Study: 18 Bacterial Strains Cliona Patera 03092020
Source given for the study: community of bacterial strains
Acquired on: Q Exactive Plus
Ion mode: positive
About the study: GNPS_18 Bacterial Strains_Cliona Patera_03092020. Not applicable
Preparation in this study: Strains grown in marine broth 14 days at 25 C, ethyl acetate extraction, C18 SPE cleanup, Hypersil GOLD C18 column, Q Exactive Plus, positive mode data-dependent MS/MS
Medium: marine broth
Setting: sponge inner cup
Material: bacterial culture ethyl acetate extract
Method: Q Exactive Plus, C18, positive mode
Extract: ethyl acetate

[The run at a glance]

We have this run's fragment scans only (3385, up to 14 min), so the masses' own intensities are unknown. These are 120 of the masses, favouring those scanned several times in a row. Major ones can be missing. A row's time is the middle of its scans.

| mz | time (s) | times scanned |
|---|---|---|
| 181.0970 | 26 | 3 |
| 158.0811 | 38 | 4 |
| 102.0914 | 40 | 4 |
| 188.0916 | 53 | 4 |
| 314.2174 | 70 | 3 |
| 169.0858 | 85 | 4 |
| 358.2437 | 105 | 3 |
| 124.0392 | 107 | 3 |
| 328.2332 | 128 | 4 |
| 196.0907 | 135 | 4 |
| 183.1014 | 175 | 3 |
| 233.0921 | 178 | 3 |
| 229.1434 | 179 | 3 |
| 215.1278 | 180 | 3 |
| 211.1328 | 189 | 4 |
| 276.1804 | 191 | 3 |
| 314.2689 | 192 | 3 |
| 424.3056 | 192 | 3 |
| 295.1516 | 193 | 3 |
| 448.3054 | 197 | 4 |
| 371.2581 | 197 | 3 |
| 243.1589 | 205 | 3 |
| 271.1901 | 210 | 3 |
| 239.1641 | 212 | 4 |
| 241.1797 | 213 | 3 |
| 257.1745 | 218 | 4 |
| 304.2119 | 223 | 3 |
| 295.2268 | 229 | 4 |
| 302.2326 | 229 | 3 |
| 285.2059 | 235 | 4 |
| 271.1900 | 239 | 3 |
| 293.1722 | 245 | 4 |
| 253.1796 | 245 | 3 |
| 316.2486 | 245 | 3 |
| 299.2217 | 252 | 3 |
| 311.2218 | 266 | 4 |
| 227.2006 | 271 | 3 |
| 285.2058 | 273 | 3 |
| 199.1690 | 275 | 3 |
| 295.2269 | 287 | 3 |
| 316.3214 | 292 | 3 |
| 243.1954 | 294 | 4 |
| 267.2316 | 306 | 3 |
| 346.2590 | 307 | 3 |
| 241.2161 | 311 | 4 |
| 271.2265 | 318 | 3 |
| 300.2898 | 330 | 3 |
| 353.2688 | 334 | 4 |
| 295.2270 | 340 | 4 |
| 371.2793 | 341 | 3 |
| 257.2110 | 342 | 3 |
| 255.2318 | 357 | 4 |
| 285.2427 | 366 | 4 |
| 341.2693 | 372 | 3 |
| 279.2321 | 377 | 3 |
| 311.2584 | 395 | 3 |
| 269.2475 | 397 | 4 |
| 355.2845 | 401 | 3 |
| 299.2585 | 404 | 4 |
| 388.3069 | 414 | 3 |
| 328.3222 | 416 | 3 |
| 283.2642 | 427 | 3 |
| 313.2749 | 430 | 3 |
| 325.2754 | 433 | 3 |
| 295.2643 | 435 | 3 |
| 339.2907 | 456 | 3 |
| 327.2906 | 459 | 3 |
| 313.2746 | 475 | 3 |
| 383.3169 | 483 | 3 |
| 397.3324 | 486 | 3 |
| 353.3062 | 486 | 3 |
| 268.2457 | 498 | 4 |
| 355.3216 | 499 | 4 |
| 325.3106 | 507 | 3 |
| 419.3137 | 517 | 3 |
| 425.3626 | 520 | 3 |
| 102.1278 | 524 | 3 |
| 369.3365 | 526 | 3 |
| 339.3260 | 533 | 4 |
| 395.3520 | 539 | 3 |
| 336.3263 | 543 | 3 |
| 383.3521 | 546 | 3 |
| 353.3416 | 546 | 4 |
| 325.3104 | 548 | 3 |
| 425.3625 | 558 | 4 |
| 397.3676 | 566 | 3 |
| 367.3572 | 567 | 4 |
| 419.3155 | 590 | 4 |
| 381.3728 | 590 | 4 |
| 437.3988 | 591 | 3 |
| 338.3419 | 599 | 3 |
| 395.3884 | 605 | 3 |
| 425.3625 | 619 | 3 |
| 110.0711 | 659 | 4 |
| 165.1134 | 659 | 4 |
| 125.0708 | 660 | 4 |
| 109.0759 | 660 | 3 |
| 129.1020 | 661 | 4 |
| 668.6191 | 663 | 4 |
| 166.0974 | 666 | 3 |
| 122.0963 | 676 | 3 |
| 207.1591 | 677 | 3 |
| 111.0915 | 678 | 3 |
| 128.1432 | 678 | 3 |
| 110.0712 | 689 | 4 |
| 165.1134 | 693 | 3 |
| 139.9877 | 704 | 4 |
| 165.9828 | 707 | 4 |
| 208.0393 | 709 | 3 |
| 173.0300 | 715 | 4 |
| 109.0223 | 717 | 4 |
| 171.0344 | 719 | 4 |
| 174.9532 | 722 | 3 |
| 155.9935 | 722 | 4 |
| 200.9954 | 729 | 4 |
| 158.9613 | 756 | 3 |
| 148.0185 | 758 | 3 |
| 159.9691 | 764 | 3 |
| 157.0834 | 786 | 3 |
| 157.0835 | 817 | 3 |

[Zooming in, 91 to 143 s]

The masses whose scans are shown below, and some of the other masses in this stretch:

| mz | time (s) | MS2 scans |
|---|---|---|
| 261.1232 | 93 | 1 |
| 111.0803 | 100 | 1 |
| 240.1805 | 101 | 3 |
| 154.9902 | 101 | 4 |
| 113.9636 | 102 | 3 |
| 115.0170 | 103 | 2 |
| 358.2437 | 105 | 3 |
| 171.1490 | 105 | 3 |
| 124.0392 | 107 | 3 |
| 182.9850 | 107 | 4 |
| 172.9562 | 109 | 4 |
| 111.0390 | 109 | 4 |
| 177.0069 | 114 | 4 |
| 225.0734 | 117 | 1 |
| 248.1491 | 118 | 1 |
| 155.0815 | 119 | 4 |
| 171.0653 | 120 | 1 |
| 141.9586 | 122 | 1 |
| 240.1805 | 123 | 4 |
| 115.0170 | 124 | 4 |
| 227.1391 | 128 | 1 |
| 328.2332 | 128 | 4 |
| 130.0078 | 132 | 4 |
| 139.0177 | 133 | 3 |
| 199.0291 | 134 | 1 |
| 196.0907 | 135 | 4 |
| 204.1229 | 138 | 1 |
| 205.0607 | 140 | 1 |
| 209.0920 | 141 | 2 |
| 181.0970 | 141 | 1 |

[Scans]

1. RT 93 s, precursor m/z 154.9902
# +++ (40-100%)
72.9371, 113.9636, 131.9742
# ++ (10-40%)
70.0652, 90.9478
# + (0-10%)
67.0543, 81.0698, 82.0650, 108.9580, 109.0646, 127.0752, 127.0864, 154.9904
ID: Reads as inorganic or metal-containing ion.

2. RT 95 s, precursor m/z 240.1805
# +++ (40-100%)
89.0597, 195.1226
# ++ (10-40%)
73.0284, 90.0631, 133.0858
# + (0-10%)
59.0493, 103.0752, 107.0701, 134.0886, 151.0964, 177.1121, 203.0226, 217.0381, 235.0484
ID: [M+NH4]+ of C10H22O5; a weak lead is 3,6,9,12-Tetraoxatetradecan-1-ol, CCOCCOCCOCCOCCO or something close to it. Likely class: Organooxygen compounds.
Ranked candidates for C10H22O5 [M+NH4]+: 3,6,9,12-Tetraoxatetradecan-1-ol, CCOCCOCCOCCOCCO 0.44; not listed 0.56
Peak assignments: 59.0493: C3H7O+; 73.0284: C3H5O2+; 89.0597: C4H9O2+; 103.0752: C5H11O2+; 107.0701: C4H11O3+; 151.0964: C6H15O4+ (C4H11NO lost); 177.1121: C8H17O4+; 195.1226: C8H19O5+ (C2H7N lost)

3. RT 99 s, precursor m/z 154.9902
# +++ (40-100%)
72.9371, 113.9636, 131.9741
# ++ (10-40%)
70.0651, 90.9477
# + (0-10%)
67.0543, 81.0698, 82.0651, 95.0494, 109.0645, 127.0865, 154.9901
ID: Reads as inorganic or metal-containing ion.

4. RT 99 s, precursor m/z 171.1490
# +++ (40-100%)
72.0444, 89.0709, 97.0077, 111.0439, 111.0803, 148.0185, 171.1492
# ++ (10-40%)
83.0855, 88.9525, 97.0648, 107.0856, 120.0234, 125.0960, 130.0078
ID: Ion formula probably C9H19N2O+. This ion alone may not settle the call.

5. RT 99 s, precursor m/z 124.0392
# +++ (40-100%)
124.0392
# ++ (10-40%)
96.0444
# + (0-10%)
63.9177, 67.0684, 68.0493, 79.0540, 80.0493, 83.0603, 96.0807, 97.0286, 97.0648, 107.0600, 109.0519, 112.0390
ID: Likely formula C6H5NO2 ([M+H]+, ion C6H6NO2+).
Peak assignments: 68.0493: C4H6N+ (C2O2 lost); 80.0493: C5H6N+ (CO2 lost); 96.0444: C5H6NO+ (CO lost); 97.0286: C5H5O2+ (HCN lost); 124.0392: C6H6NO2+ precursor

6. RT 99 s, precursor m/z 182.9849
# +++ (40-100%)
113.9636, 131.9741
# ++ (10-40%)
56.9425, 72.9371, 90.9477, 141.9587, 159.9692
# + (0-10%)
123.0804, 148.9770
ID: Reads as inorganic or metal-containing ion.

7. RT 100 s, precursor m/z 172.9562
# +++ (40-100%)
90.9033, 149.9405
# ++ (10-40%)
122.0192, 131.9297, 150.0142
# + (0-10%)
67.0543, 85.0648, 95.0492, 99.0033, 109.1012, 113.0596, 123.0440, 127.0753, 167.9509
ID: Likely iron adduct ion: FeC4H6N2Cl+.

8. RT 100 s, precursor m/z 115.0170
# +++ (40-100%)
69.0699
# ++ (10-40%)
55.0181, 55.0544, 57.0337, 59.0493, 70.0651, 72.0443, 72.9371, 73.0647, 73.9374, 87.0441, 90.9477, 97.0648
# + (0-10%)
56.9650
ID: No confident formula. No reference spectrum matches.

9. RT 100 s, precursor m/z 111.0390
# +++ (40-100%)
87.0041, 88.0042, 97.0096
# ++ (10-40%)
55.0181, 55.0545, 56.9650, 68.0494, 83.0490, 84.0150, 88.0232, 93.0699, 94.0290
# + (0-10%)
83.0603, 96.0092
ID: No confident formula. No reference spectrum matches.

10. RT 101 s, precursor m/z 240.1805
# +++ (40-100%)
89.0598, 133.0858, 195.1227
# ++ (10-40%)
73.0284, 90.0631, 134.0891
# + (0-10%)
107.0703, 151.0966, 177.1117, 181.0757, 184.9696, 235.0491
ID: [M+NH4]+ of C10H22O5; a weak lead is 3,6,9,12-Tetraoxatetradecan-1-ol, CCOCCOCCOCCOCCO or something close to it. Likely class: Organooxygen compounds.
Ranked candidates for C10H22O5 [M+NH4]+: 3,6,9,12-Tetraoxatetradecan-1-ol, CCOCCOCCOCCOCCO 0.45; not listed 0.55
Peak assignments: 73.0284: C3H5O2+; 89.0598: C4H9O2+; 107.0703: C4H11O3+; 151.0966: C6H15O4+ (C4H11NO lost); 177.1117: C8H17O4+; 195.1227: C8H19O5+ (C2H7N lost)

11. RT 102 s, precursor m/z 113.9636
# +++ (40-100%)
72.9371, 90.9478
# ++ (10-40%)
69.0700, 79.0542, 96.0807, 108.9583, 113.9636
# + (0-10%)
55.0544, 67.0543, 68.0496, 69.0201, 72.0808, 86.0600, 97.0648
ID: Likely iron adduct ion: FeC2H4NO+.

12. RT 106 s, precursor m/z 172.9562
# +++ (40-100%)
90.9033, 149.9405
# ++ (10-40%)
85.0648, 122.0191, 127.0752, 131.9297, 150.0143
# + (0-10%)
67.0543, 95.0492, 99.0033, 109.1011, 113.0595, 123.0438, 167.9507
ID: Likely iron adduct ion: FeC4H6N2Cl+.

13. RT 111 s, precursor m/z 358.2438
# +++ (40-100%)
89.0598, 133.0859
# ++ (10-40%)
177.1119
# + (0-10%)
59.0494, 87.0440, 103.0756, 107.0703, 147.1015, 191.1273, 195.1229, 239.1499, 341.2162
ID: Likely formula C15H32O8 ([M+NH4]+, ion C15H36NO8+).
Peak assignments: 59.0494: C3H7O+; 87.0440: C4H7O2+; 89.0598: C4H9O2+; 103.0756: C5H11O2+; 133.0859: C6H13O3+; 147.1015: C7H15O3+; 177.1119: C8H17O4+; 341.2162: C15H33O8+ (NH3 lost)

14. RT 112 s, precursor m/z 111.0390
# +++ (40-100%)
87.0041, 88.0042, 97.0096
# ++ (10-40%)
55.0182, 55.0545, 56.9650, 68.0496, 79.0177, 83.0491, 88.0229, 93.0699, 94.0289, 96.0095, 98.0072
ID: No confident formula. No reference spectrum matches.

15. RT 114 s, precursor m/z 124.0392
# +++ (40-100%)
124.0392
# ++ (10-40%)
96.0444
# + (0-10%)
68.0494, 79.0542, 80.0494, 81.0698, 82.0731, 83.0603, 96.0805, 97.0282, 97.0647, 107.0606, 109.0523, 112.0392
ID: Ion formula probably C6H6NO2+. The call may need more than this one scan.
Ranked candidates for C6H5NO2 [M+H]+: nicotinic acid, O=C(O)c1cccnc1 0.15; Isonicotinic acid, O=C(O)c1ccncc1 0.07; not listed 0.78
Peak assignments: 68.0494: C4H6N+ (C2O2 lost); 80.0494: C5H6N+ (CO2 lost); 96.0444: C5H6NO+ (CO lost); 97.0282: C5H5O2+ (HCN lost); 124.0392: C6H6NO2+ precursor

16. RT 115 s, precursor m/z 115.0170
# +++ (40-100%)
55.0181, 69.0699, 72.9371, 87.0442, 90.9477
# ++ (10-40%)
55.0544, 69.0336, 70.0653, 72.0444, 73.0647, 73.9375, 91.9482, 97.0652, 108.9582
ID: No confident formula. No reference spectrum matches.

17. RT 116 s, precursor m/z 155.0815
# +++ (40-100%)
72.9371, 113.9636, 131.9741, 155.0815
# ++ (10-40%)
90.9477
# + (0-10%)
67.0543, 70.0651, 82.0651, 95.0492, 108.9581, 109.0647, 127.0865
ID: Ion formula C7H11N2O2+; adduct and structure open. Some main peaks are unassigned, so the spectrum may be mixed.

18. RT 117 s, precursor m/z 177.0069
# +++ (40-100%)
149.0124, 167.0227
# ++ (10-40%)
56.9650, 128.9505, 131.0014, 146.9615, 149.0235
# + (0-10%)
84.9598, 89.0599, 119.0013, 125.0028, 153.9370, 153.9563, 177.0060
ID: Reads as metal adduct ion.

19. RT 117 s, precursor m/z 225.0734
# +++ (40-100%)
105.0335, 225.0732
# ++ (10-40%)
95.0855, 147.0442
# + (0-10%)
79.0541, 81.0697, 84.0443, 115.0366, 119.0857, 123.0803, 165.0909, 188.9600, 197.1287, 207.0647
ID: Ion formula probably C9H14NaO5+. The call may need more than this one scan.
Peak assignments: 79.0541: C6H7+; 81.0697: C6H9+; 95.0855: C7H11+; 105.0335: C7H5O+; 115.0366: C3H8NaO3+; 123.0803: C8H11O+; 147.0442: C9H7O2+; 225.0732: C9H14NaO5+ precursor

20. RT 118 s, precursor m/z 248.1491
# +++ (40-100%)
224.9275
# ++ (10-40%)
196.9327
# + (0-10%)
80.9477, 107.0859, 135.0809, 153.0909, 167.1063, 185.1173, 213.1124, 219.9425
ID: Ion formula probably C11H22NO5+. The call may need more than this one scan. Some main peaks are unassigned, so the spectrum may be mixed.

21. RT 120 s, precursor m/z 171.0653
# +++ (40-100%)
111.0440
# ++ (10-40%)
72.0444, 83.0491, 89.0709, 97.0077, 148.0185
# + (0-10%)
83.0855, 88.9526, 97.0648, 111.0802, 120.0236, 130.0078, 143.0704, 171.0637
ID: Ion formula probably C8H11O4+. The call may need more than this one scan.
Peak assignments: 83.0491: C5H7O+ (C3H4O3 lost); 111.0440: C6H7O2+ (C2H4O2 lost); 143.0704: C7H11O3+ (CO lost); 171.0637: C8H11O4+ precursor

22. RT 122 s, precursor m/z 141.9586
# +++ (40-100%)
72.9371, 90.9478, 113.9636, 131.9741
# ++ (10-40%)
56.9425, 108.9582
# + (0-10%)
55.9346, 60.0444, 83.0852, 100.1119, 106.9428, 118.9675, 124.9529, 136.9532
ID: Reads as inorganic or metal-containing ion.

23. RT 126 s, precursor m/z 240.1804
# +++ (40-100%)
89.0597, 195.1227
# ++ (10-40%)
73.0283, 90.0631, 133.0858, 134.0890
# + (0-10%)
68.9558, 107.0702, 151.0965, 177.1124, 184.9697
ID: [M+NH4]+ of C10H22O5; a weak lead is 3,6,9,12-Tetraoxatetradecan-1-ol, CCOCCOCCOCCOCCO or something close to it. Likely class: Organooxygen compounds.
Ranked candidates for C10H22O5 [M+NH4]+: 3,6,9,12-Tetraoxatetradecan-1-ol, CCOCCOCCOCCOCCO 0.45; not listed 0.55
Peak assignments: 73.0283: C3H5O2+; 89.0597: C4H9O2+; 107.0702: C4H11O3+; 151.0965: C6H15O4+ (C4H11NO lost); 177.1124: C8H17O4+; 195.1227: C8H19O5+ (C2H7N lost)

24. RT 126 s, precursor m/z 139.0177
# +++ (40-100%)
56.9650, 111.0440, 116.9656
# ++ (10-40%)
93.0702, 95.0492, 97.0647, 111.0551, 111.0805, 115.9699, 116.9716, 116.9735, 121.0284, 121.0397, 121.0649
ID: No confident formula. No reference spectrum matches.

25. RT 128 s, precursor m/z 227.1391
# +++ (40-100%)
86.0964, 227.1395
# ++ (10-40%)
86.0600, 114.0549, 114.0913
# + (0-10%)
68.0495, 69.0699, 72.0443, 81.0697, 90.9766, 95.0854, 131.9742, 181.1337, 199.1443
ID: Likely formula C11H18N2O3 ([M+H]+, ion C11H19N2O3+). Likely class: Carboxylic acids and derivatives.
Ranked candidates for C11H18N2O3 [M+H]+: cyclo(L-Leu-L-4-Hyp), CC(C)CC1NC(=O)C2CC(O)CN2C1=O 0.07; CC(C)CC1NC(=O)C2C(O)CCN2C1=O 0.06; CCC(C)C1NC(=O)C2CC(O)CN2C1=O 0.05; CCC(C)C1NC(=O)C2C(O)CCN2C1=O 0.05; not listed 0.77
Peak assignments: 68.0495: C4H6N+; 69.0699: C5H9+; 72.0443: C3H6NO+; 81.0697: C6H9+; 86.0600: C4H8NO+; 86.0964: C5H12N+; 95.0854: C7H11+; 114.0549: C5H8NO2+; 114.0913: C6H12NO+; 181.1337: C10H17N2O+ (CH2O2 lost); 199.1443: C10H19N2O2+ (CO lost); 227.1395: C11H19N2O3+ precursor

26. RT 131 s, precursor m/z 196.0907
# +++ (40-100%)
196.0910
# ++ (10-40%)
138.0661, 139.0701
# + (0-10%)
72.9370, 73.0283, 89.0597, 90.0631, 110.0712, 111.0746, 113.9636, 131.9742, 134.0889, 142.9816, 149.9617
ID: Likely iron adduct ion: FeC10H20+.

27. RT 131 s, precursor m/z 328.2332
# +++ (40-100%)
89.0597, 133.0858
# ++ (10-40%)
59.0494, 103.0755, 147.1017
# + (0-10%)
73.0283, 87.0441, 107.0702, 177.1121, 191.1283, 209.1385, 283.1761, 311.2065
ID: Likely formula C14H30O7 ([M+NH4]+, ion C14H34NO7+). Likely class: Organooxygen compounds.
Ranked candidates for C14H30O7 [M+NH4]+: OCCCOCCOCCOCCOCCOCCCO 0.10; OCCCOCCCOCCOCCOCCOCCO (in silico) 0.05; CC(O)COC(C)COCCOCCOCCOCCO (in silico) 0.04; not listed 0.81
Peak assignments: 59.0494: C3H7O+; 87.0441: C4H7O2+; 89.0597: C4H9O2+; 103.0755: C5H11O2+; 133.0858: C6H13O3+; 147.1017: C7H15O3+; 177.1121: C8H17O4+; 283.1761: C12H27O7+ (C2H7N lost); 311.2065: C14H31O7+ (NH3 lost)

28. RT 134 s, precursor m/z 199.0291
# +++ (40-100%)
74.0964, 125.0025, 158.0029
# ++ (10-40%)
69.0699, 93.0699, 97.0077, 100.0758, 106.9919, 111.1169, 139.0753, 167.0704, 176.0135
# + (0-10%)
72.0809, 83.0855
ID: No confident formula. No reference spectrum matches.

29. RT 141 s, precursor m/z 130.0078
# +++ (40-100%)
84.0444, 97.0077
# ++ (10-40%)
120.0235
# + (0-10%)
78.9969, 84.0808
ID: Likely aluminium adduct ion: AlC3H5NO3+.

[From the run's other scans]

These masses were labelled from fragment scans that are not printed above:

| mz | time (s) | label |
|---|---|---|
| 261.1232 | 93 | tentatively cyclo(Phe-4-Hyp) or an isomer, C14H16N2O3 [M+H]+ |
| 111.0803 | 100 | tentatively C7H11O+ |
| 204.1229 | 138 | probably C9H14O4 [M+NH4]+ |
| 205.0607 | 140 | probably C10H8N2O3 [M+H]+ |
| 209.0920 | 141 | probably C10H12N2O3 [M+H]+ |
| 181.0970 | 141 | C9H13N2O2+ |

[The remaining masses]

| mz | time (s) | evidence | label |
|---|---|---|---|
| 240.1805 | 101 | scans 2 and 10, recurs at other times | tentatively 3,6,9,12-Tetraoxatetradecan-1-ol or an isomer, C10H22O5 [M+NH4]+, usually a lab contaminant (perhaps background, or a peak's tail) |
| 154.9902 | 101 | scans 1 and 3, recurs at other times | probably an inorganic or metal-containing ion (perhaps background, or a peak's tail) |
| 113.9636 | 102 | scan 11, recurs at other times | probably an iron adduct ion (perhaps background, or a peak's tail) |
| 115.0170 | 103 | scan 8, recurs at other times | not assigned (perhaps background, or a peak's tail) |
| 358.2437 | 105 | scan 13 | probably C15H32O8 [M+NH4]+ |
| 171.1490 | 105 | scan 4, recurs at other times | tentatively C9H19N2O+ (perhaps background, or a peak's tail) |
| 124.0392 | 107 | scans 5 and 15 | probably C6H5NO2 [M+H]+ |
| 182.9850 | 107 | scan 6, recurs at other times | probably an inorganic or metal-containing ion (perhaps background, or a peak's tail) |
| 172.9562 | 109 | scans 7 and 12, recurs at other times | probably an iron adduct ion (perhaps background, or a peak's tail) |
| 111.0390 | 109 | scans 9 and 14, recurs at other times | not assigned (perhaps background, or a peak's tail) |
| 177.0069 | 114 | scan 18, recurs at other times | probably a metal adduct ion (perhaps background, or a peak's tail) |
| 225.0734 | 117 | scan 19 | tentatively C9H14NaO5+ |
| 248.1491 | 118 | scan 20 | tentatively C11H22NO5+ (the spectrum may be mixed) |
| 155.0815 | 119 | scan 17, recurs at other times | probably C7H11N2O2+ (the spectrum may be mixed) (perhaps background, or a peak's tail) |
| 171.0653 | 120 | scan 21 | tentatively C8H11O4+ |
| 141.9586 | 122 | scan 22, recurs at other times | probably an inorganic or metal-containing ion (perhaps background, or a peak's tail) |
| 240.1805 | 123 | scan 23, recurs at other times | tentatively 3,6,9,12-Tetraoxatetradecan-1-ol or an isomer, C10H22O5 [M+NH4]+, usually a lab contaminant (perhaps background, or a peak's tail) |
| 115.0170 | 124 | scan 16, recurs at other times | not assigned (perhaps background, or a peak's tail) |
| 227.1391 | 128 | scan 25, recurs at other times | probably C11H18N2O3 [M+H]+ (perhaps background, or a peak's tail) |
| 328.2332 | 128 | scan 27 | probably C14H30O7 [M+NH4]+ |
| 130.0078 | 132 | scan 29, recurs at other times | probably an aluminium adduct ion (perhaps background, or a peak's tail) |
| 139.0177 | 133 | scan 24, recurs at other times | not assigned (perhaps background, or a peak's tail) |
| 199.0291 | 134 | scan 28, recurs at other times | not assigned (perhaps background, or a peak's tail) |
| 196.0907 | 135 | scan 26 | probably an iron adduct ion |